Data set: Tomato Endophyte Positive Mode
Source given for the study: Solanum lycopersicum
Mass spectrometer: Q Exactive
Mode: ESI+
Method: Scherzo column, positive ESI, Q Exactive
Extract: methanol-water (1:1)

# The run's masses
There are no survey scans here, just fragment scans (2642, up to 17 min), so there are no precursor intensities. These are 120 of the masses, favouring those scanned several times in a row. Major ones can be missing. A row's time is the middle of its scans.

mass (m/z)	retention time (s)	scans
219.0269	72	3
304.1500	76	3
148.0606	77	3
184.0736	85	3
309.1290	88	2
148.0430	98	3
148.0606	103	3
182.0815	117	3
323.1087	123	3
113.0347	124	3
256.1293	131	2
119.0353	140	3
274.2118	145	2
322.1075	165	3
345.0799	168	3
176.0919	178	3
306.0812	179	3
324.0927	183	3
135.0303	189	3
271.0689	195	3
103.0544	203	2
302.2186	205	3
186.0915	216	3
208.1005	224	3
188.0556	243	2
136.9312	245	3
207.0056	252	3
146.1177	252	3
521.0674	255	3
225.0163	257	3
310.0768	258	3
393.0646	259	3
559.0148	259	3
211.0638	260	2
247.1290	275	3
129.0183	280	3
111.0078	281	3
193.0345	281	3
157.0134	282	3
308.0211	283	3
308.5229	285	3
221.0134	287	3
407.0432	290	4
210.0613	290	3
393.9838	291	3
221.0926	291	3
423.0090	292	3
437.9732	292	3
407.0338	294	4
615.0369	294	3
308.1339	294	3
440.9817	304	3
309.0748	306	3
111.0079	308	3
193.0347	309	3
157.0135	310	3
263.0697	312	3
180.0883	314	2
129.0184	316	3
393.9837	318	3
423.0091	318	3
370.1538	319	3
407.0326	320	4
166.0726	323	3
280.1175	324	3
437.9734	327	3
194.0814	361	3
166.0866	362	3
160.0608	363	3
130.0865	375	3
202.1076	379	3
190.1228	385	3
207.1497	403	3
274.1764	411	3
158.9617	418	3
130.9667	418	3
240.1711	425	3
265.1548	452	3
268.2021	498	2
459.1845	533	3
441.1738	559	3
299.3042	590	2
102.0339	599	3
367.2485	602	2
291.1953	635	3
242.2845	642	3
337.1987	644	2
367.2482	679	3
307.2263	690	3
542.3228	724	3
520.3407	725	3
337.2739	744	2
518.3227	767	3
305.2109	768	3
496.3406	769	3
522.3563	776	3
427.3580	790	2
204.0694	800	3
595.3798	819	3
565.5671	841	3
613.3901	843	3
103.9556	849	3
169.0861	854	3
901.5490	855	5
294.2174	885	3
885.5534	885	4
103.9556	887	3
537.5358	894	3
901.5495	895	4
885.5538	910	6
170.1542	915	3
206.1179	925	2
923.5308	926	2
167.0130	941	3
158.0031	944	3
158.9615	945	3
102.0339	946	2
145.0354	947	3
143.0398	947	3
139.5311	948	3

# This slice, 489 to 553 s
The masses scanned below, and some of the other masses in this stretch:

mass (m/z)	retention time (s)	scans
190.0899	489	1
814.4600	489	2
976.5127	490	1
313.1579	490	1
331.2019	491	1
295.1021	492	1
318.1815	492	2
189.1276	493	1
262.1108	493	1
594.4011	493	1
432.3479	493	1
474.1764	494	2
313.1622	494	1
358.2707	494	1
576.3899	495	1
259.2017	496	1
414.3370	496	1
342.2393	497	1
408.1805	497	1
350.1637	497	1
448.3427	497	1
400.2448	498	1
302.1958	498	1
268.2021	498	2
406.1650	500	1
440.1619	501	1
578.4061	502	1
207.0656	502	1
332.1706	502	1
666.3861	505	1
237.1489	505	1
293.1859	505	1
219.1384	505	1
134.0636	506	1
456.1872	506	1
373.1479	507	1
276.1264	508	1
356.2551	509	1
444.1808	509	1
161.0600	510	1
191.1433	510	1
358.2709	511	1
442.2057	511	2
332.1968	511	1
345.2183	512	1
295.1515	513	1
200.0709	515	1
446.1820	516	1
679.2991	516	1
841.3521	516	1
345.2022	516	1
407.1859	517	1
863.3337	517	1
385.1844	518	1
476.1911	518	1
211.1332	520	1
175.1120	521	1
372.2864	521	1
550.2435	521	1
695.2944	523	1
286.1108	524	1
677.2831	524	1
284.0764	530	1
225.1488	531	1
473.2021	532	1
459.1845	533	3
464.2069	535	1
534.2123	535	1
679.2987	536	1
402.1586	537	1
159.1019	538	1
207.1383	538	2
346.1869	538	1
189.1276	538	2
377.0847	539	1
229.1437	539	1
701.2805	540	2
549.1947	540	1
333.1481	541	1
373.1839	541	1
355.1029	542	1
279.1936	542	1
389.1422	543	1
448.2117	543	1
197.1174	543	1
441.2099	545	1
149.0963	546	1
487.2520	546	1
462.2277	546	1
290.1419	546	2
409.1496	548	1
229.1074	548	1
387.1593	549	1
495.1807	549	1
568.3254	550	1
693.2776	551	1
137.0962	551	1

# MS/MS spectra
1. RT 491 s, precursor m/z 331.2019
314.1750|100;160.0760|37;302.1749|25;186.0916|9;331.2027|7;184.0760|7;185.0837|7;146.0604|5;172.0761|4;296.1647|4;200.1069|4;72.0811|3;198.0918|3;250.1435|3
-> Assigned ions: 314.1750 C19H24NO3+, 302.1749 C18H24NO3+, 186.0916 C12H12NO+, 184.0760 C12H10NO+, 160.0760 C10H10NO+, 146.0604 C9H8NO+. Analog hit: Piperine | O=C(C=CC=Cc1ccc2c(c1)OCO2)N1CCCCC1 | [M+NH4]+ | delta +28.0313 | +C2H4. Likely C19H23NO3, observed as [M+NH4]+. The scaffold is a hypothesis.

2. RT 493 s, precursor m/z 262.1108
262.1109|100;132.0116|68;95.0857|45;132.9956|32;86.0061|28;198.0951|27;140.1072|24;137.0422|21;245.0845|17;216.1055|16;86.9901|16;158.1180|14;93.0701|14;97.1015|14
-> Assigned product ions: 198.0951 C10H16NOS+, 140.1072 C8H14NO+, 132.9956 C4H5O3S+, 132.0116 C4H6NO2S+, 95.0857 C7H11+, 86.0061 C3H4NS+. The ion is C11H20NO4S+. Confidence 0.99. Likely class: Carboxylic acids and derivatives.

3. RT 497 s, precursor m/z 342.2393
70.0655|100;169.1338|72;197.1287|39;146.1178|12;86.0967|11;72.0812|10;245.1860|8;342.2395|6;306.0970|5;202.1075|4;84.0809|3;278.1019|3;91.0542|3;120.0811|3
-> Assigned product ions: 197.1287 C10H17N2O2+, 169.1338 C9H17N2O+, 146.1178 C7H16NO2+, 70.0655 C4H8N+. Ion C17H32N3O4+, likely [M+H]+ of C17H31N3O4; structure open. Confidence 0.99.
Possible structures for C17H31N3O4 [M+H]+ (probability): COC(=O)C(CC(C)C)NC(=O)C(NC(=O)C1CCCN1)C(C)C (in silico) 13%; CCC(C)C(NC(=O)C(NC(=O)C1CCCN1)C(C)C)C(=O)OC (in silico) 11%; something else 76%

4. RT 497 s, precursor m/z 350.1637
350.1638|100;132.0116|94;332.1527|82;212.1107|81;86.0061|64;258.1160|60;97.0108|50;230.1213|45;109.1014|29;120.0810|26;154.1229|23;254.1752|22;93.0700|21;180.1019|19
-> Assigned product ions: 332.1527 C15H26NO5S+, 212.1107 C11H18NOS+, 132.0116 C4H6NO2S+, 86.0061 C3H4NS+. Ion C15H28NO6S+, likely [M+H]+ of C15H27NO6S; structure open. Confidence 0.90.
Possible structures for C15H27NO6S [M+H]+ (probability): O=C(CCCCCCCC1NC(C(=O)O)CS1)OCC(O)CO (in silico) 21%; something else 79%

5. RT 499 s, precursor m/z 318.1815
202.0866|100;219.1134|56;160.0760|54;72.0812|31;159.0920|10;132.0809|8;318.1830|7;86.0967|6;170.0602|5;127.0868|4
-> Assigned ions: 219.1134 C12H15N2O2+, 202.0866 C12H12NO2+, 160.0760 C10H10NO+, 159.0920 C10H11N2+, 132.0809 C9H10N+, 72.0812 C4H10N+. Level 3: related to the [M+H]+ ion of Val-trp, CC(C)C(N)C(=O)NC(Cc1c[nH]c2ccccc12)C(=O)O, with +CH2 (+14.0157 Da). So [M+H]+ of C17H23N3O3. Likely change: one more CH2 (methylated form or homolog). The link is tentative.

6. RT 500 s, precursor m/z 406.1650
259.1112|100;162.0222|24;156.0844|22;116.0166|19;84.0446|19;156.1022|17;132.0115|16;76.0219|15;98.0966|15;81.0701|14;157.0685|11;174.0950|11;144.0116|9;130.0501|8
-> Fragments: 259.1112 C11H19N2O3S+, 162.0222 C5H8NO3S+, 156.1022 C8H14NO2+, 156.0844 C8H14NS+, 116.0166 C4H6NOS+, 84.0446 C4H6NO+. Ion C16H28N3O7S+, likely [M+H]+ of C16H27N3O7S; structure open. Confidence 0.92. Likely class: Carboxylic acids and derivatives.

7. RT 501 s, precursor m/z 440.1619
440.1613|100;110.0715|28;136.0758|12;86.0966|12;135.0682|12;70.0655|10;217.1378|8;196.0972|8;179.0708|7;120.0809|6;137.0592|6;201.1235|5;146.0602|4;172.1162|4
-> Low-mass fragments fit 120.0809 C8H10N+, 110.0715 C5H8N3+, 86.0966 C5H12N+, 70.0655 C4H8N+. No formula scored well. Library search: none.

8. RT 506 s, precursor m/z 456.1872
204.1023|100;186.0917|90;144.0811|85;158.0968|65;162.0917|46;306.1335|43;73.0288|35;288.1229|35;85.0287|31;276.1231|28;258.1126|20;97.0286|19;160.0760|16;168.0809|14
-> Peaks explained: 204.1023 C12H14NO2+, 186.0917 C12H12NO+, 158.0968 C11H12N+, 144.0811 C10H10N+. The ion is C21H30NO10+. Confidence 1.00.

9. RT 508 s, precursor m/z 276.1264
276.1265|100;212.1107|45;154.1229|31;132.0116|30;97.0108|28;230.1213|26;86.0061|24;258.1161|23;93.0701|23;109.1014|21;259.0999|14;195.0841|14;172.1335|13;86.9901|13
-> Fragments: 212.1107 C11H18NOS+, 154.1229 C9H16NO+, 132.0116 C4H6NO2S+, 97.0108 C5H5S+. The ion is C12H22NO4S+. Confidence 1.00. Likely class: Carboxylic acids and derivatives.

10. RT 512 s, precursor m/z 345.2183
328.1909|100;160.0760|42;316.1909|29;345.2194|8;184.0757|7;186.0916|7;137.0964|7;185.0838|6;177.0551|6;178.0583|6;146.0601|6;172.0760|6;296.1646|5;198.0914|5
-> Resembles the [M+NH4]+ spectrum of Piperine (O=C(C=CC=Cc1ccc2c(c1)OCO2)N1CCCCC1, m/z 303.1703); the precursor differs by +C3H6. Formula C20H25NO3, [M+NH4]+. Treat the relationship as a lead only.

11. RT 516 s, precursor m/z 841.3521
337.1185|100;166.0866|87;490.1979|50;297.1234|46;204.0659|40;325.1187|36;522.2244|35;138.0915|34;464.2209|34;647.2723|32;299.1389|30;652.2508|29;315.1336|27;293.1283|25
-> Assigned ions: 490.1979 C27H28N3O6+, 337.1185 C19H17N2O4+, 325.1187 C18H17N2O4+, 297.1234 C17H17N2O3+, 204.0659 C11H10NO3+, 166.0866 C9H12NO2+. Tentatively COC(=O)C1C(=O)c2c([nH]c(Cc3[nH]c(C=O)c(C)c3CCOC3OC(CO)C(O)C(O)C3O)c2C)C1c1[nH]c(CC2NC(=O)C(C(O)CO)=C2C)c(C)c1CCC(=O)O or a related isomer (C41H52N4O15, [M+H]+). Confidence 0.56.

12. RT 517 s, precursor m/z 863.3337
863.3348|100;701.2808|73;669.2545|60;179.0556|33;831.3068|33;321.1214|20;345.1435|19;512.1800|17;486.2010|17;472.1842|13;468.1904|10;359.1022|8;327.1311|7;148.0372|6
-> Comes out with scan 11, and the two masses fit one molecule, C41H52N4O15, as [M+H]+ there and [M+Na]+ here. So this ion is probably C41H52N4NaO15+.
Possible structures for C41H52N4O15 [M+Na]+ (probability): COC(=O)C1C(=O)c2c([nH]c(Cc3[nH]c(C=O)c(C)c3CCOC3OC(CO)C(O)C(O)C3O)c2C)C1c1[nH]c(CC2NC(=O)C(C(O)CO)=C2C)c(C)c1CCC(=O)O 20%; COC(=O)C1C(=O)c2c([nH]c(Cc3[nH]c(C=O)c(C)c3CCO)c2C)C1c1[nH]c(CC2NC(=O)C(C(O)CO)=C2C)c(C)c1CCC(=O)OC1OC(CO)C(O)C(O)C1O (in silico) 6%; something else 74%

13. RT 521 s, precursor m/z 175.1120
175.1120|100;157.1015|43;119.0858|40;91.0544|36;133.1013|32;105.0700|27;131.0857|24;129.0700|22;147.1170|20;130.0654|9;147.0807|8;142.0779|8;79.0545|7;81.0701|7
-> Peaks explained: 157.1015 C12H13+, 133.1013 C10H13+, 119.0858 C9H11+, 91.0544 C7H7+. The ion is C12H15O+. Confidence 1.00.

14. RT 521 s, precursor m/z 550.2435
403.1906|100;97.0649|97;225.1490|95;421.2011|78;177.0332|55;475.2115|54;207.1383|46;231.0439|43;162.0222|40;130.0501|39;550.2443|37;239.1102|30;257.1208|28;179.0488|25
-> Peaks explained: 421.2011 C18H33N2O7S+, 403.1906 C18H31N2O6S+, 225.1490 C13H21O3+, 97.0649 C6H9O+. Ion C23H40N3O10S+, likely [M+H]+ of C23H39N3O10S; structure open. Confidence 0.93. Likely class: Carboxylic acids and derivatives.

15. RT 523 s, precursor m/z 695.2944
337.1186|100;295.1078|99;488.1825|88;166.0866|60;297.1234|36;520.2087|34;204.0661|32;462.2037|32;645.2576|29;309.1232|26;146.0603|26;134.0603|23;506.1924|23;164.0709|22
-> Fragment formulas: 488.1825 C27H26N3O6+, 337.1186 C19H17N2O4+, 295.1078 C17H15N2O3+. Ion C35H43N4O11+, likely [M+H]+ of C35H42N4O11; structure open. Confidence 0.92.

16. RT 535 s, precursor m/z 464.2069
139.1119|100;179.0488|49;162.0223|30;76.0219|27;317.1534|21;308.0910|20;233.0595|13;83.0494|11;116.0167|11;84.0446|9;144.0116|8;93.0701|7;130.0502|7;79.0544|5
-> Assigned ions: 308.0910 C10H18N3O6S+, 162.0223 C5H8NO3S+, 139.1119 C9H15O+, 76.0219 C2H6NS+. Formula C19H33N3O8S, ion [M+H]+. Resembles 4-hydroxynonenal glutathione (CCCCCC(O)C(CC=O)SCC(NC(=O)CCC(N)C(=O)O)C(=O)NCC(=O)O) but not peak for peak; possibly an isomer.

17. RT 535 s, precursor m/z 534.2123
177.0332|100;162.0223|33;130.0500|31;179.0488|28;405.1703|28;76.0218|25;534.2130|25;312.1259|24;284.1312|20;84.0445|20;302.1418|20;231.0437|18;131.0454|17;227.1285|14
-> Mass differences fit C5H7NO3 to 405.1703. Low-mass fragments fit 130.0500 C5H8NO3+, 84.0445 C4H6NO+. Tentative formulas, best first: C22H36N3O10S+, score 0.30. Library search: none.

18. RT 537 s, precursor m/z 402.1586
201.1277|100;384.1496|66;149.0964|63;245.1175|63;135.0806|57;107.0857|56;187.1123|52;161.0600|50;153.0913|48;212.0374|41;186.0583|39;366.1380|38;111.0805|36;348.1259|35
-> Mass differences fit H2O to 384.1496, 2 H2O to 366.1380, 3 H2O to 348.1259. Peaks explained: 384.1496 C18H26NO6S+, 201.1277 C14H17O+, 149.0964 C10H13O+. Ion C18H28NO7S+, likely [M+H]+ of C18H27NO7S; structure open. Confidence 0.81.

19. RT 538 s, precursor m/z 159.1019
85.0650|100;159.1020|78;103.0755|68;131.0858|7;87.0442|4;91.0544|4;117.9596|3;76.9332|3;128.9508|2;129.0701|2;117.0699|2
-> Assigned product ions: 103.0755 C5H11O2+, 87.0442 C4H7O2+, 85.0650 C5H9O+. Ion C8H15O3+, likely [M+H]+ of C8H14O3; structure open. Confidence 0.80.
Possible structures for C8H14O3 [M+H]+ (probability): oxolan-2-ylmethyl propanoate, CCC(=O)OCC1CCCO1 41%; 3-oxopropyl 3-methylbutanoate, CC(C)CC(=O)OCCC=O 4%; something else 55%

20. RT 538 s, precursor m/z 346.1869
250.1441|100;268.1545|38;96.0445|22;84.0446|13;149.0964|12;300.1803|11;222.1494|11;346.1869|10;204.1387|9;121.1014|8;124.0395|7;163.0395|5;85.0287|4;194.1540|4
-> Assigned product ions: 268.1545 C14H22NO4+, 250.1441 C14H20NO3+. Ion C16H28NO7+, likely [M+H]+ of C16H27NO7; structure open. Confidence 1.00. Likely class: Carboxylic acids and derivatives.

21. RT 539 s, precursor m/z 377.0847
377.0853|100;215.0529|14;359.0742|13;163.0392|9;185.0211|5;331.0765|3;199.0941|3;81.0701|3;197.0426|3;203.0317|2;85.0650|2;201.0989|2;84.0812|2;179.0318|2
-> Mass differences fit H2O to 359.0742. Low-mass fragments fit 85.0650 C5H9O+, 84.0812 C5H10N+, 81.0701 C6H9+. No formula scored well. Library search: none.

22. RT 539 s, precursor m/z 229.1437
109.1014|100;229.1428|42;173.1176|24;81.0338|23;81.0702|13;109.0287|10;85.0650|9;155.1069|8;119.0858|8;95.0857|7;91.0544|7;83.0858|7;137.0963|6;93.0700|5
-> Assigned product ions: 173.1176 C9H17O3+, 109.1014 C8H13+, 109.0287 C6H5O2+, 85.0650 C5H9O+, 81.0702 C6H9+, 81.0338 C5H5O+. Ion C12H21O4+, likely [M+H]+ of C12H20O4; structure open. Confidence 0.89.

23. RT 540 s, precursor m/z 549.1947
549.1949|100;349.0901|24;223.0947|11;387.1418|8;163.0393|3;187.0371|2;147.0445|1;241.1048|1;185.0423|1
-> Fragment formulas: 387.1418 C19H24NaO7+, 349.0901 C15H18NaO8+, 223.0947 C10H16NaO4+, 163.0393 C9H7O3+. Ion C25H34NaO12+, likely [M+Na]+ of C25H34O12; structure open. Confidence 0.99.

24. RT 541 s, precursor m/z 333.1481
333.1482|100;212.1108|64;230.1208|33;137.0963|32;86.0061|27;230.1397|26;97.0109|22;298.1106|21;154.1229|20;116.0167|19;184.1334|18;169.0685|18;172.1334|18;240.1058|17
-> Mass differences fit H2O + NH3 to 298.1106. Fragments: 230.1208 C11H20NO2S+, 212.1108 C11H18NOS+, 137.0963 C9H13O+, 86.0061 C3H4NS+. Ion C14H25N2O5S+, likely [M+H]+ of C14H24N2O5S; structure open. Confidence 0.89. Likely class: Carboxylic acids and derivatives.
Possible structures for C14H24N2O5S [M+H]+ (probability): O=C(O)CCCCCCCC1NC(C(=O)NCC(=O)O)CS1 (in silico) 17%; something else 83%

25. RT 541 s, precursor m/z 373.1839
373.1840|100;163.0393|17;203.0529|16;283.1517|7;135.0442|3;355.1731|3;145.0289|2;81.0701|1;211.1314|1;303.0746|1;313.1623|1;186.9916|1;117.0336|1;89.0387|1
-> Fragment formulas: 203.0529 C6H12NaO6+, 163.0393 C9H7O3+. Ion C16H30NaO8+, likely [M+Na]+ of C16H30O8; structure open. Confidence 0.96.

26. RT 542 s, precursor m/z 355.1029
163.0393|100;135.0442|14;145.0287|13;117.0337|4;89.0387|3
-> Characteristic ions: 163.0393 caffeoyl acylium. Level 2: Chlorogenic Acid | C16H18O9 | [M+H]+ | O=C(C=Cc1ccc(O)c(O)c1)OC1CC(O)(C(=O)O)CC(O)C1O Alternative with the same formula: Cryptochlorogenic acid (O=C(C=Cc1ccc(O)c(O)c1)OC1C(O)CC(O)(C(=O)O)CC1O). Belongs to Organooxygen compounds.

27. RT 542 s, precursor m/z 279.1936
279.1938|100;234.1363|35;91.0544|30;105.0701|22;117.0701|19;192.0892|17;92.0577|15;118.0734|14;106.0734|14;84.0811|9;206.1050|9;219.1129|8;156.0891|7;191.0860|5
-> Mass differences fit C2H7N to 234.1363. Tentative composition C20H24N+. The selected precursor is its M+1 isotope peak.

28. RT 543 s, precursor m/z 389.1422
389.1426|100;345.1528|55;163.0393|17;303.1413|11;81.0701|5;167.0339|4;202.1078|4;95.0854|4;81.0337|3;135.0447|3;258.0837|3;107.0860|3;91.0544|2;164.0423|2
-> Mass differences fit CO2 to 345.1528, C3H2O3 to 303.1413. Ion C15H26NaO10+, likely [M+Na]+ of C15H26O10; structure open. Confidence 0.91. Likely class: Fatty Acyls. This scan alone may not settle the call.

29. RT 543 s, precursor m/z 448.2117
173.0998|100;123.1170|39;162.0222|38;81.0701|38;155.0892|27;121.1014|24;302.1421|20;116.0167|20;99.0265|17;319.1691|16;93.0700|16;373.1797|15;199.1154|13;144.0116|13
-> Mass differences fit C2H5NO2 to 373.1797, C5H7NO3 to 319.1691. Fragments: 173.0998 C9H17OS+, 162.0222 C5H8NO3S+, 123.1170 C9H15+, 81.0701 C6H9+. Ion C19H34N3O7S+, likely [M+H]+ of C19H33N3O7S; structure open. Confidence 0.95.

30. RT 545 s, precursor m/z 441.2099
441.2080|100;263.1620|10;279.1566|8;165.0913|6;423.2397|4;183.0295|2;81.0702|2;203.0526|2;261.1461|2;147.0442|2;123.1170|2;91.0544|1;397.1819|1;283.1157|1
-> Mass differences fit C6H10O5 to 279.1566, C6H12O6 to 261.1461. Ion C20H34NaO9+, likely [M+Na]+ of C20H34O9; structure open. Confidence 0.89.
Possible structures for C20H34O9 [M+Na]+ (probability): CCC=CCC=CCC(O)C(CCCC(=O)O)OC1OC(CO)C(O)C(O)C1O 14%; something else 86%

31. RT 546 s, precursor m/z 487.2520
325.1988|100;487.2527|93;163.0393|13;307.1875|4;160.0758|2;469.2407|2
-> Assigned ions: 325.1988 C16H30NaO5+, 163.0393 C9H7O3+. Ion C22H40NaO10+, likely [M+Na]+ of C22H40O10; structure open. Confidence 0.96.

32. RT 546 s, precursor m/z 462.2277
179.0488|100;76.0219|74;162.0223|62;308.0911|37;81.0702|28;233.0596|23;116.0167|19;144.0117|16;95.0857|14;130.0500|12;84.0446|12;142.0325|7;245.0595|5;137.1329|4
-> Assigned product ions: 308.0911 C10H18N3O6S+, 162.0223 C5H8NO3S+, 144.0117 C5H6NO2S+, 116.0167 C4H6NOS+, 81.0702 C6H9+, 76.0219 C2H6NS+. C20H35N3O7S, [M+H]+, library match (level 2). SMILES CCCCCCCCCC(=O)NC(CCC(=O)NC(CS)C(=O)NCC(=O)O)C(=O)O

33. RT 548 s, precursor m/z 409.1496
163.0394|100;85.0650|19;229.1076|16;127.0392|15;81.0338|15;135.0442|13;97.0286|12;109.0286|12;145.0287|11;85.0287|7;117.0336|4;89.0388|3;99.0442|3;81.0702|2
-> Assigned ions: 229.1076 C11H17O5+, 163.0394 C9H7O3+, 135.0442 C8H7O2+, 127.0392 C6H7O3+, 85.0650 C5H9O+, 81.0338 C5H5O+. The ion is C20H25O9+. Confidence 1.00.

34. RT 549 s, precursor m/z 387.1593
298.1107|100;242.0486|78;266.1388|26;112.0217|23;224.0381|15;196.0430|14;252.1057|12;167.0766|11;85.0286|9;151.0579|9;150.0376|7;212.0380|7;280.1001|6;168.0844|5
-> Low-mass fragments fit 85.0286 C4H5O2+. Tentative formulas, best first: C17H27N2O6S+, score 0.49. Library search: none.

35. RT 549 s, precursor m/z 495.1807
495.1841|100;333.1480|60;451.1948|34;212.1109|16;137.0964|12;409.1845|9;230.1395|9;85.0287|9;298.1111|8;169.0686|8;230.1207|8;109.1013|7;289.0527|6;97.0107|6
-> Low-mass fragments fit 137.0964 C9H13O+, 109.1013 C8H13+, 85.0287 C4H5O2+. No formula scored well. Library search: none.

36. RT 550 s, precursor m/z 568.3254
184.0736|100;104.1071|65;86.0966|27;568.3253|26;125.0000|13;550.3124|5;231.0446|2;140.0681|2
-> Assigned product ions: 184.0736 C5H15NO4P+, 104.1071 C5H14NO+, 86.0966 C5H12N+. Tentatively the lipid PC 18:1;O2 (C26H50NO10P, [M+H]+). Confidence 0.83.

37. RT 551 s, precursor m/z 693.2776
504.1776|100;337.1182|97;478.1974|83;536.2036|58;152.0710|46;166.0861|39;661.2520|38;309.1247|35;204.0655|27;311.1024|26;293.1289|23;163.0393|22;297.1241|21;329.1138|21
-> Fragments: 536.2036 C28H30N3O8+, 504.1776 C27H26N3O7+, 478.1974 C26H28N3O6+, 337.1182 C19H17N2O4+, 166.0861 C9H12NO2+, 152.0710 C8H10NO2+. Ion C35H41N4O11+, likely [M+H]+ of C35H40N4O11; structure open. Confidence 0.91. Likely class: Tetrapyrroles and derivatives.

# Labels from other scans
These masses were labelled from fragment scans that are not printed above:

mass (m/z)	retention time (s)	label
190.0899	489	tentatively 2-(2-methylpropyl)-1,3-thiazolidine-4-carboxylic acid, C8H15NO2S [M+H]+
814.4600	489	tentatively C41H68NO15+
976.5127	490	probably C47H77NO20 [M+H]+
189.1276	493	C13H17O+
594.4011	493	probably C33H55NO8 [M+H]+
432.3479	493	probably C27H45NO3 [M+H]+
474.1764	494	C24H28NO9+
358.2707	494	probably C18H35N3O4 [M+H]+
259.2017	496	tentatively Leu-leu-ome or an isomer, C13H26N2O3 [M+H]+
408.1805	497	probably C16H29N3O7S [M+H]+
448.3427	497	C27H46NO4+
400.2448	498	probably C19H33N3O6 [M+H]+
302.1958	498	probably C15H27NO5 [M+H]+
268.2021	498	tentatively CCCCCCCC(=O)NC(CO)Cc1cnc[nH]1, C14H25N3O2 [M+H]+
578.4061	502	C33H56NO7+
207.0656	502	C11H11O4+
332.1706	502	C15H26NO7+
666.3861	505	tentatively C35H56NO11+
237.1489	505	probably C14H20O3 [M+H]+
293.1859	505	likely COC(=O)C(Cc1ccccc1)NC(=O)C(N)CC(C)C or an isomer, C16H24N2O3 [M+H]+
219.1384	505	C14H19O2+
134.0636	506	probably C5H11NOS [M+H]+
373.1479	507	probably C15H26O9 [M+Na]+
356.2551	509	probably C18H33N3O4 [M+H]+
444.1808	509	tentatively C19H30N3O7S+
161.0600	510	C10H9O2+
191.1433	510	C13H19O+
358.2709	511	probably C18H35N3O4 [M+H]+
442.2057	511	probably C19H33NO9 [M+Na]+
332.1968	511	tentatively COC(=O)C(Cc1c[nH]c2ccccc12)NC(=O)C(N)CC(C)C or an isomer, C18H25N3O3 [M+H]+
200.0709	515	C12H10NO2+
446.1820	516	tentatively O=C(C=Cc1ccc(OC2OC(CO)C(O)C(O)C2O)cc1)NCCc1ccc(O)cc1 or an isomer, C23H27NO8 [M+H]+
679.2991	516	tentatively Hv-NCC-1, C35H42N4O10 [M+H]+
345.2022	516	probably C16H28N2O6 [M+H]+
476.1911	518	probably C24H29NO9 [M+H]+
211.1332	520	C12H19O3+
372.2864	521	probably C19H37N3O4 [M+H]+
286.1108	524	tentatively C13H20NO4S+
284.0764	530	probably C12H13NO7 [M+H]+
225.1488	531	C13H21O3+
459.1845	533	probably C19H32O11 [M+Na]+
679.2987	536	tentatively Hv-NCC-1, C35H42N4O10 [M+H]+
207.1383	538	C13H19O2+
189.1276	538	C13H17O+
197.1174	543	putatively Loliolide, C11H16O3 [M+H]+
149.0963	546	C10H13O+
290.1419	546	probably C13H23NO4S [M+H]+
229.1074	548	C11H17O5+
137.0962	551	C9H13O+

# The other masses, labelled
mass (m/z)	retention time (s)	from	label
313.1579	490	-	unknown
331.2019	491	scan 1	probably C19H23NO3 [M+NH4]+
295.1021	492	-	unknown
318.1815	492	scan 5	probably C17H23N3O3 [M+H]+
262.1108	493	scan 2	C11H20NO4S+
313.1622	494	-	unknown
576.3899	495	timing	probably [M+H-H2O]+ of the molecule that gives 594.4011 (C33H55NO8)
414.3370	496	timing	probably [M+H-H2O]+ of the molecule that gives 432.3479 (C27H45NO3)
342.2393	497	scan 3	probably C17H31N3O4 [M+H]+
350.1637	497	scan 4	probably C15H27NO6S [M+H]+
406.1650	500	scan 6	probably C16H27N3O7S [M+H]+
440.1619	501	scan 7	unknown
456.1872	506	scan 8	C21H30NO10+
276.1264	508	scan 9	C12H22NO4S+
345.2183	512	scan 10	probably C20H25NO3 [M+NH4]+
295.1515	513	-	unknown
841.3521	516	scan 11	tentatively COC(=O)C1C(=O)c2c([nH]c(Cc3[nH]c(C=O)c(C)c3CCOC3OC(CO)C(O)C(O)C3O)c2C)C1c1[nH]c(CC2NC(=O)C(C(O)CO)=C2C)c(C)c1CCC(=O)O or an isomer, C41H52N4O15 [M+H]+
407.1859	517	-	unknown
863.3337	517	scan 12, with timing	probably [M+Na]+ of the molecule that gives 841.3521 (C41H52N4O15)
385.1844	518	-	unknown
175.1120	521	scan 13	C12H15O+
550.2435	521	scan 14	probably C23H39N3O10S [M+H]+
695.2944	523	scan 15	probably C35H42N4O11 [M+H]+
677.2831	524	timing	probably [M+H-H2O]+ of the molecule that gives 695.2944 (C35H42N4O11)
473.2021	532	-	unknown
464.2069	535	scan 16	tentatively 4-hydroxynonenal glutathione or an isomer, C19H33N3O8S [M+H]+
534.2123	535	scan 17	unknown
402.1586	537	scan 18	probably C18H27NO7S [M+H]+
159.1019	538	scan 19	probably C8H14O3 [M+H]+
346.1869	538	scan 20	probably C16H27NO7 [M+H]+
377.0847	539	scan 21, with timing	probably [M+Na]+ of the molecule that gives 355.1029 (putatively Chlorogenic Acid or an isomer)
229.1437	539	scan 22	probably C12H20O4 [M+H]+
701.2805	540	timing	probably [M+Na]+ of the molecule that gives 679.2987 (tentatively Hv-NCC-1)
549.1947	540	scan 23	probably C25H34O12 [M+Na]+
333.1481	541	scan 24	probably C14H24N2O5S [M+H]+
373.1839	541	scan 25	probably C16H30O8 [M+Na]+
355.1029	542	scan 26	putatively Chlorogenic Acid or an isomer, C16H18O9 [M+H]+
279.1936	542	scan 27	perhaps an isotope peak of C20H24N+
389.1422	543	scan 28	probably C15H26O10 [M+Na]+
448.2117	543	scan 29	probably C19H33N3O7S [M+H]+
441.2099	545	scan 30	probably C20H34O9 [M+Na]+
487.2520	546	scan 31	probably C22H40O10 [M+Na]+
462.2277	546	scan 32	putatively CCCCCCCCCC(=O)NC(CCC(=O)NC(CS)C(=O)NCC(=O)O)C(=O)O, C20H35N3O7S [M+H]+
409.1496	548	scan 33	C20H25O9+
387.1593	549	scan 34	unknown
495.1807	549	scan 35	unknown
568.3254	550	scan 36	tentatively PC 18:1;O2, C26H50NO10P [M+H]+
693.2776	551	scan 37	probably C35H40N4O11 [M+H]+

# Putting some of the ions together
- At 493 s, 2 masses probably come from one molecule, C33H55NO8: 594.4011 [M+H]+ and 576.3899 [M+H-H2O]+.
- At 493 s, 2 masses probably come from one molecule, C27H45NO3: 432.3479 [M+H]+ and 414.3370 [M+H-H2O]+.
- At 516 s, 2 masses probably come from one molecule, tentatively COC(=O)C1C(=O)c2c([nH]c(Cc3[nH]c(C=O)c(C)c3CCOC3OC(CO)C(O)C(O)C3O)c2C)C1c1[nH]c(CC2NC(=O)C(C(O)CO)=C2C)c(C)c1CCC(=O)O or an isomer (C41H52N4O15): 841.3521 [M+H]+ and 863.3337 [M+Na]+.
- At 523 s, 2 masses probably come from one molecule, C35H42N4O11: 695.2944 [M+H]+ and 677.2831 [M+H-H2O]+.
- At 536 s, 2 masses probably come from one molecule, tentatively Hv-NCC-1 (C35H42N4O10): 679.2987 [M+H]+ and 701.2805 [M+Na]+.
- At 542 s, 2 masses probably come from one molecule, putatively Chlorogenic Acid or an isomer (C16H18O9): 355.1029 [M+H]+ and 377.0847 [M+Na]+.